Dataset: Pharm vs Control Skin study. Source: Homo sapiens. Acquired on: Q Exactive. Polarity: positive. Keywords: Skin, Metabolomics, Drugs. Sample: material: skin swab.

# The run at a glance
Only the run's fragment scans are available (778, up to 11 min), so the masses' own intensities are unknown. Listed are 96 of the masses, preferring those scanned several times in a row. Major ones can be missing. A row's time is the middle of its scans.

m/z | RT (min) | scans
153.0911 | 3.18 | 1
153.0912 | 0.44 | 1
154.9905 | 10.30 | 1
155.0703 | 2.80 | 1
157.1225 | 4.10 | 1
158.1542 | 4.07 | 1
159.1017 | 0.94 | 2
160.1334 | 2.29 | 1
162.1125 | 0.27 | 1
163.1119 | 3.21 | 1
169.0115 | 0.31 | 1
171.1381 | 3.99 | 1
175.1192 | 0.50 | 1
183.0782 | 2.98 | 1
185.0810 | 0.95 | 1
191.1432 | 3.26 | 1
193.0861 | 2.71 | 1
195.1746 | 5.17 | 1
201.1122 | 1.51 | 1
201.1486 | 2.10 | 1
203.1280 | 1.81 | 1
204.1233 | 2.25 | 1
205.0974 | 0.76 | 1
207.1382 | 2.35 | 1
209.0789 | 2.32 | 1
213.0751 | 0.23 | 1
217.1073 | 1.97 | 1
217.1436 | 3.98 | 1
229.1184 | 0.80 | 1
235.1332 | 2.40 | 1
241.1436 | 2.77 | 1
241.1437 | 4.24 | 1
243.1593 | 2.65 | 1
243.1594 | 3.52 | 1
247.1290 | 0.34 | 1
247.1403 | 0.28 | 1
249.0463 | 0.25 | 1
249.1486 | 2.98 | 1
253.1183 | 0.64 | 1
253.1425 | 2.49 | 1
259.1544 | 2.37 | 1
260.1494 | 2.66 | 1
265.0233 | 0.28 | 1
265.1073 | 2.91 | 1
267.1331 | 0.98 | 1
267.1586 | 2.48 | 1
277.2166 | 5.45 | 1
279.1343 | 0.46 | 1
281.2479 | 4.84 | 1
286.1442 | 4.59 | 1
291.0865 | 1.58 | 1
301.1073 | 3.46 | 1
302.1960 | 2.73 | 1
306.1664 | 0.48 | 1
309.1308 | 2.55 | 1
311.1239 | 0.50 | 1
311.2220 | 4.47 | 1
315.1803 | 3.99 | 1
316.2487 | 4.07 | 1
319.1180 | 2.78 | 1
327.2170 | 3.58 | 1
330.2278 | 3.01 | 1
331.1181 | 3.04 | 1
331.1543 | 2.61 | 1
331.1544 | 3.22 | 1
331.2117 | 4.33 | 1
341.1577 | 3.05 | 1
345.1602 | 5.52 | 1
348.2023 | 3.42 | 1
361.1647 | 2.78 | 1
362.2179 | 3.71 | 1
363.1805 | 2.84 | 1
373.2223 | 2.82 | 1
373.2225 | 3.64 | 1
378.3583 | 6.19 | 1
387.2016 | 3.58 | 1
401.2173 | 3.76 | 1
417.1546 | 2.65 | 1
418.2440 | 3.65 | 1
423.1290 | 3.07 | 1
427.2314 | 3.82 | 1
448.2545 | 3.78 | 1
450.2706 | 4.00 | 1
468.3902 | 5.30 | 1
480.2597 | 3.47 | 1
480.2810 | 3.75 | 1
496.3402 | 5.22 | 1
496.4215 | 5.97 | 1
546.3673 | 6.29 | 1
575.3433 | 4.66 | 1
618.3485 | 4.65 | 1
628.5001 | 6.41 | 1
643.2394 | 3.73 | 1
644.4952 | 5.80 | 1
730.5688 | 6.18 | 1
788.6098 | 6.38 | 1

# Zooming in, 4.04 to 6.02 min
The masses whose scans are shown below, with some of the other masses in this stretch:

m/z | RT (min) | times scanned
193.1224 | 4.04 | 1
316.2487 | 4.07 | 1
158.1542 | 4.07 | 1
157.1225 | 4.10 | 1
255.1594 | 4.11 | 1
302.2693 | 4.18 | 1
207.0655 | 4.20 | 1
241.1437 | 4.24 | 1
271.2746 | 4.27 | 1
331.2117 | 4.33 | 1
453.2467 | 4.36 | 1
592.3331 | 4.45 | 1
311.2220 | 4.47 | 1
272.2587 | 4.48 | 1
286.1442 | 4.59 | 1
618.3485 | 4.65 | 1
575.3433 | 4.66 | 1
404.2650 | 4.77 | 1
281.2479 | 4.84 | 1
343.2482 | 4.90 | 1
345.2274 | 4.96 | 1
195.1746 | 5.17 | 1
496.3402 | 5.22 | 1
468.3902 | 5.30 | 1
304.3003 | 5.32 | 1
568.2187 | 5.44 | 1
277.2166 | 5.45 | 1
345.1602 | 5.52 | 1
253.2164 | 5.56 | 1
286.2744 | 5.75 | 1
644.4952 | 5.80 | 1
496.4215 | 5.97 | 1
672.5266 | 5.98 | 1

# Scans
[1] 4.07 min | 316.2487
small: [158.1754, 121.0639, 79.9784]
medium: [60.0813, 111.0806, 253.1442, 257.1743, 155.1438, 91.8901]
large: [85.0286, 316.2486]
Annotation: Fragments are those of a acylcarnitine. Mass fits CAR 10:0, C17H33NO4, as [M+H]+.
Fragment ions:
- 60.0813 C3H10N+
- 85.0286 C4H5O2+
- 111.0806 C7H11O+
- 155.1438 C10H19O+
- 257.1743 C14H25O4+
- 316.2486 C17H34NO4+ (precursor)

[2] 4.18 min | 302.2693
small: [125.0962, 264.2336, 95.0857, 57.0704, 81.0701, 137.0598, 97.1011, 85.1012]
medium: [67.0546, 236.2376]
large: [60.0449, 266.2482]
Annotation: C17H36NO3+; most likely C17H35NO3 as [M+H]+. No structure assigned.
Fragment ions:
- 60.0449 C2H6NO+
- 67.0546 C5H7+
- 236.2376 C16H30N+
- 266.2482 C17H32NO+
Candidates for C17H35NO3 [M+H]+, with the chance of each:
- 2-dodecyl-5-(hydroxymethyl)pyrrolidine-3,4-diol, CCCCCCCCCCCCC1NC(CO)C(O)C1O (0.08)
- CCC(O)CCCCCCCCC1CCC(O)C(CO)N1 (in silico) (0.07)
- 2-(hydroxymethyl)-6-undecylpiperidine-3,4-diol, CCCCCCCCCCCC1CC(O)C(O)C(CO)N1 (0.04)
- something else (0.81)

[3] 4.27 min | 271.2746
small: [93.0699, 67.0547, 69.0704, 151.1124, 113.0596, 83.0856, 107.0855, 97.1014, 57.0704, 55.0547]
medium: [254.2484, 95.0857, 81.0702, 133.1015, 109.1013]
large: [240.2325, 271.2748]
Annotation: C16H35N2O+; most likely C16H34N2O as [M+H]+. No structure assigned.
Fragment ions:
- 81.0702 C6H9+
- 95.0857 C7H11+
- 109.1013 C8H13+
- 133.1015 C10H13+
- 240.2325 C15H30NO+
- 254.2484 C16H32NO+
- 271.2748 C16H35N2O+ (precursor)
Candidates for C16H34N2O [M+H]+, with the chance of each:
- N-[3-(methylamino)propyl]dodecanamide, CCCCCCCCCCCC(=O)NCCCNC (0.49)
- something else (0.51)

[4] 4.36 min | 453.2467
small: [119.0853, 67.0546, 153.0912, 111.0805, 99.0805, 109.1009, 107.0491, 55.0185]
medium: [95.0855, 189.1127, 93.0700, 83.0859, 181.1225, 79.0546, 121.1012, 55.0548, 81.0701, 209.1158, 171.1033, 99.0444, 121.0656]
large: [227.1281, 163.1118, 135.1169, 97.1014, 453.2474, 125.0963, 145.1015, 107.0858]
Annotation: Ion formula C22H38NaO8+; adduct and structure open. This ion alone may not settle the call.
Fragment ions:
- 55.0548 C4H7+
- 67.0546 C5H7+
- 79.0546 C6H7+
- 81.0701 C6H9+
- 83.0859 C6H11+
- 93.0700 C7H9+
- 95.0855 C7H11+
- 97.1014 C7H13+
- 99.0444 C5H7O2+
- 99.0805 C6H11O+
- 107.0491 C7H7O+
- 107.0858 C8H11+
- 109.1009 C8H13+
- 111.0805 C7H11O+
- 119.0853 C9H11+
- 121.0656 C8H9O+
- 121.1012 C9H13+
- 125.0963 C8H13O+
- 135.1169 C10H15+
- 145.1015 C11H13+
- 153.0912 C9H13O2+
- 163.1118 C11H15O+
- 181.1225 C11H17O2+
- 189.1127 C9H17O4+
- 209.1158 C10H18NaO3+
- 227.1281 C12H19O4+
- 453.2474 C22H38NaO8+ (precursor)

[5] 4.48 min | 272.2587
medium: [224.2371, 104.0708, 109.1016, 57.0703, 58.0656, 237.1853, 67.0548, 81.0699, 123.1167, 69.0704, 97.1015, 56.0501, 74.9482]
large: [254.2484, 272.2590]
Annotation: C16H34NO2+; most likely C16H33NO2 as [M+H]+. No structure assigned.
Fragment ions:
- 56.0501 C3H6N+
- 57.0703 C4H9+
- 58.0656 C3H8N+
- 67.0548 C5H7+
- 69.0704 C5H9+
- 81.0699 C6H9+
- 97.1015 C7H13+
- 104.0708 C4H10NO2+
- 109.1016 C8H13+
- 123.1167 C9H15+
- 224.2371 C15H30N+
- 254.2484 C16H32NO+
- 272.2590 C16H34NO2+ (precursor)

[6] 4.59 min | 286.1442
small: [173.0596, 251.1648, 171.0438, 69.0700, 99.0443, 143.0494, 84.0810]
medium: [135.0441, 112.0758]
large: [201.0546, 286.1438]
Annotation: Putatively Piperine (C17H19NO3, [M+H]+): O=C(C=CC=Cc1ccc2c(c1)OCO2)N1CCCCC1.
Fragment ions:
- 69.0700 C5H9+
- 84.0810 C5H10N+ tetrahydropyridinium (piperidine type)
- 112.0758 C6H10NO+
- 135.0441 C8H7O2+
- 143.0494 C10H7O+
- 171.0438 C11H7O2+
- 173.0596 C11H9O2+
- 201.0546 C12H9O3+
- 286.1438 C17H20NO3+ (precursor)

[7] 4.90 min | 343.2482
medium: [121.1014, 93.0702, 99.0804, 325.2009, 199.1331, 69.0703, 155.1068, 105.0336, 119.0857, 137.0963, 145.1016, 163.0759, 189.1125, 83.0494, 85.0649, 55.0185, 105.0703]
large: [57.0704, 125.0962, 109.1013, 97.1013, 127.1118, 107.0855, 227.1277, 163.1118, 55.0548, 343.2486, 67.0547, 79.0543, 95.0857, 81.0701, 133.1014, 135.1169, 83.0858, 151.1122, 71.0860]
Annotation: Ion formula C19H35O5+; adduct and structure open.
Fragment ions:
- 55.0185 C3H3O+
- 55.0548 C4H7+
- 57.0704 C4H9+
- 67.0547 C5H7+
- 69.0703 C5H9+
- 71.0860 C5H11+
- 79.0543 C6H7+
- 81.0701 C6H9+
- 83.0494 C5H7O+
- 83.0858 C6H11+
- 85.0649 C5H9O+
- 93.0702 C7H9+
- 95.0857 C7H11+
- 97.1013 C7H13+
- 99.0804 C6H11O+
- 105.0336 C7H5O+
- 105.0703 C8H9+
- 107.0855 C8H11+
- 109.1013 C8H13+
- 119.0857 C9H11+
- 121.1014 C9H13+
- 125.0962 C8H13O+
- 127.1118 C8H15O+
- 133.1014 C10H13+
- 135.1169 C10H15+
- 137.0963 C9H13O+
- 145.1016 C11H13+
- 151.1122 C10H15O+
- 155.1068 C9H15O2+
- 163.0759 C10H11O2+
- 163.1118 C11H15O+
- 189.1125 C9H17O4+
- 199.1331 C11H19O3+
- 227.1277 C12H19O4+
- 343.2486 C19H35O5+ (precursor)

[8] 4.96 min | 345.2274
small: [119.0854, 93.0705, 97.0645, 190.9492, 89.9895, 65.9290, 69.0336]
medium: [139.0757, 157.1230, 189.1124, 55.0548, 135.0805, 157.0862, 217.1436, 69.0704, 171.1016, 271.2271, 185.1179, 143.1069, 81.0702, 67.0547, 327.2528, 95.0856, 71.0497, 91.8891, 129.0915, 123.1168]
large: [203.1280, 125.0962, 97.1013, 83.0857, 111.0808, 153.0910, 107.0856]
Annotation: C18H33O6+; most likely C18H32O6 as [M+H]+. No structure assigned.
Fragment ions:
- 55.0548 C4H7+
- 67.0547 C5H7+
- 69.0704 C5H9+
- 71.0497 C4H7O+
- 81.0702 C6H9+
- 83.0857 C6H11+
- 93.0705 C7H9+
- 95.0856 C7H11+
- 97.0645 C6H9O+
- 97.1013 C7H13+
- 107.0856 C8H11+
- 111.0808 C7H11O+
- 119.0854 C9H11+
- 123.1168 C9H15+
- 125.0962 C8H13O+
- 129.0915 C7H13O2+
- 135.0805 C9H11O+
- 139.0757 C8H11O2+
- 143.1069 C8H15O2+
- 153.0910 C9H13O2+
- 157.0862 C8H13O3+
- 157.1230 C9H17O2+
- 171.1016 C9H15O3+
- 185.1179 C10H17O3+
- 189.1124 C9H17O4+
- 203.1280 C10H19O4+
- 217.1436 C11H21O4+
- 271.2271 C16H31O3+

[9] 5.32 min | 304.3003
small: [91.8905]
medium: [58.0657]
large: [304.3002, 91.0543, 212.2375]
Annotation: Ion formula C21H38N+; adduct and structure open.
Fragment ions:
- 58.0657 C3H8N+
- 91.0543 C7H7+
- 212.2375 C14H30N+
- 304.3002 C21H38N+ (precursor)

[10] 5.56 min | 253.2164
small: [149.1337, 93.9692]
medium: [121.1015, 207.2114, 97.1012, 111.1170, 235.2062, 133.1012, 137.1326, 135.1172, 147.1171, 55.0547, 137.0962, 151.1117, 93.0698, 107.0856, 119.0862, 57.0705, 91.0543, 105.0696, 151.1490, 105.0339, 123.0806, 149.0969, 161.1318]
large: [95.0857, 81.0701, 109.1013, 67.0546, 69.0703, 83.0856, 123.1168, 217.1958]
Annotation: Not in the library, but it fragments like FA 18:3 offset by -26.0157 = -C2H2. That gives C16H28O2 ([M+H]+). Likely change: C2H2 fewer. The scaffold is a hypothesis.
Fragment ions:
- 55.0547 C4H7+
- 57.0705 C4H9+
- 67.0546 C5H7+
- 69.0703 C5H9+
- 81.0701 C6H9+
- 83.0856 C6H11+
- 91.0543 C7H7+
- 93.0698 C7H9+
- 95.0857 C7H11+
- 97.1012 C7H13+
- 105.0696 C8H9+
- 107.0856 C8H11+
- 109.1013 C8H13+
- 111.1170 C8H15+
- 119.0862 C9H11+
- 121.1015 C9H13+
- 123.0806 C8H11O+
- 123.1168 C9H15+
- 133.1012 C10H13+
- 135.1172 C10H15+
- 137.0962 C9H13O+
- 137.1326 C10H17+
- 151.1117 C10H15O+
- 151.1490 C11H19+
- 217.1958 C16H25+
- 235.2062 C16H27O+

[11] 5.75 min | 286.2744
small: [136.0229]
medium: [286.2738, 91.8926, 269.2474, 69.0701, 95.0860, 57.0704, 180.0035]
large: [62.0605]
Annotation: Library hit: Pentadecanoyl Ethanolamide; C17H35NO2; [M+H]+; CCCCCCCCCCCCCCC(=O)NCCO. Lipid shorthand: NAE 15:0. Branching and double-bond position are not determined by this spectrum.
Fragment ions:
- 57.0704 C4H9+
- 62.0605 C2H8NO+
- 69.0701 C5H9+
- 95.0860 C7H11+
- 269.2474 C17H33O2+
- 286.2738 C17H36NO2+ (precursor)

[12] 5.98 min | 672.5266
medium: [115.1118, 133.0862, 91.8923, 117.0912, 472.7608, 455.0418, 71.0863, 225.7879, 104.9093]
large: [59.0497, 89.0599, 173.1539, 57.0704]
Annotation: C34H74NO11+; most likely C34H70O11 as [M+NH4]+. No structure assigned.
Fragment ions:
- 57.0704 C4H9+
- 59.0497 C3H7O+
- 71.0863 C5H11+
- 89.0599 C4H9O2+
- 115.1118 C7H15O+
- 117.0912 C6H13O2+
- 133.0862 C6H13O3+
- 173.1539 C10H21O2+
Candidates for C34H70O11 [M+NH4]+, with the chance of each:
- CCCCOC(C)COC(C)COC(C)COC(C)COC(C)COC(C)COC(C)COC(C)COC(C)COC(C)CO (0.20)
- CCCCOCC(C)OCC(C)OCC(C)OCC(C)OCC(C)OCC(C)OCC(C)OCC(C)OCC(C)OCC(C)O (in silico) (0.18)
- something else (0.62)

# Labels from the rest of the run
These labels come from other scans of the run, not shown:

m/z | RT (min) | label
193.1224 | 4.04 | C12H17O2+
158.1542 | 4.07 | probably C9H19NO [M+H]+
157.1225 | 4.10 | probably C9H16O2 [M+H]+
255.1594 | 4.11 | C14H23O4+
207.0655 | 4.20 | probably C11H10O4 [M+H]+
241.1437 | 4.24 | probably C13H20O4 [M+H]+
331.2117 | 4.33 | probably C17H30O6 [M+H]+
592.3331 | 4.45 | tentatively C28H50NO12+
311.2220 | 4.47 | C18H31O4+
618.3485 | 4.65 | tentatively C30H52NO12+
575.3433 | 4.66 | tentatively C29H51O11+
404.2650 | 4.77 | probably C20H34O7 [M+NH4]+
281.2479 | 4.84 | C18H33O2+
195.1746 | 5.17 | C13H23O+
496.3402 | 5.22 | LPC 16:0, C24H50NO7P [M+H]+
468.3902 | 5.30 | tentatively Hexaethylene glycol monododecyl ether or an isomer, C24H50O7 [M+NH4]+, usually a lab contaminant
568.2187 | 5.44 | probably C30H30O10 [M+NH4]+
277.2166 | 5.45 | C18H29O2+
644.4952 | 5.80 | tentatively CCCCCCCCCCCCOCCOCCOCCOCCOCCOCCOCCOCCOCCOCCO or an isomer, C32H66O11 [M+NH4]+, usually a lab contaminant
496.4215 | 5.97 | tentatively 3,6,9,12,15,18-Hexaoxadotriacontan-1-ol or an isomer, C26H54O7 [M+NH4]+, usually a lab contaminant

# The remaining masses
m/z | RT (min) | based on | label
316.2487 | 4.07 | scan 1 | CAR 10:0, C17H33NO4 [M+H]+
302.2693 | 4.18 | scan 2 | probably C17H35NO3 [M+H]+
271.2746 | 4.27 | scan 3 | probably C16H34N2O [M+H]+
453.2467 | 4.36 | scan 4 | probably C22H38NaO8+
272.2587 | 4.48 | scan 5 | probably C16H33NO2 [M+H]+
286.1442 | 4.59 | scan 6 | putatively Piperine, C17H19NO3 [M+H]+
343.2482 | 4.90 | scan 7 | C19H35O5+
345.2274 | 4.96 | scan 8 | probably C18H32O6 [M+H]+
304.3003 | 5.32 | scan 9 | C21H38N+
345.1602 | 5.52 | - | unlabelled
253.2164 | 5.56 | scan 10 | probably C16H28O2 [M+H]+
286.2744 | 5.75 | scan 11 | putatively Pentadecanoyl Ethanolamide or an isomer, C17H35NO2 [M+H]+
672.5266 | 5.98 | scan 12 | probably C34H70O11 [M+NH4]+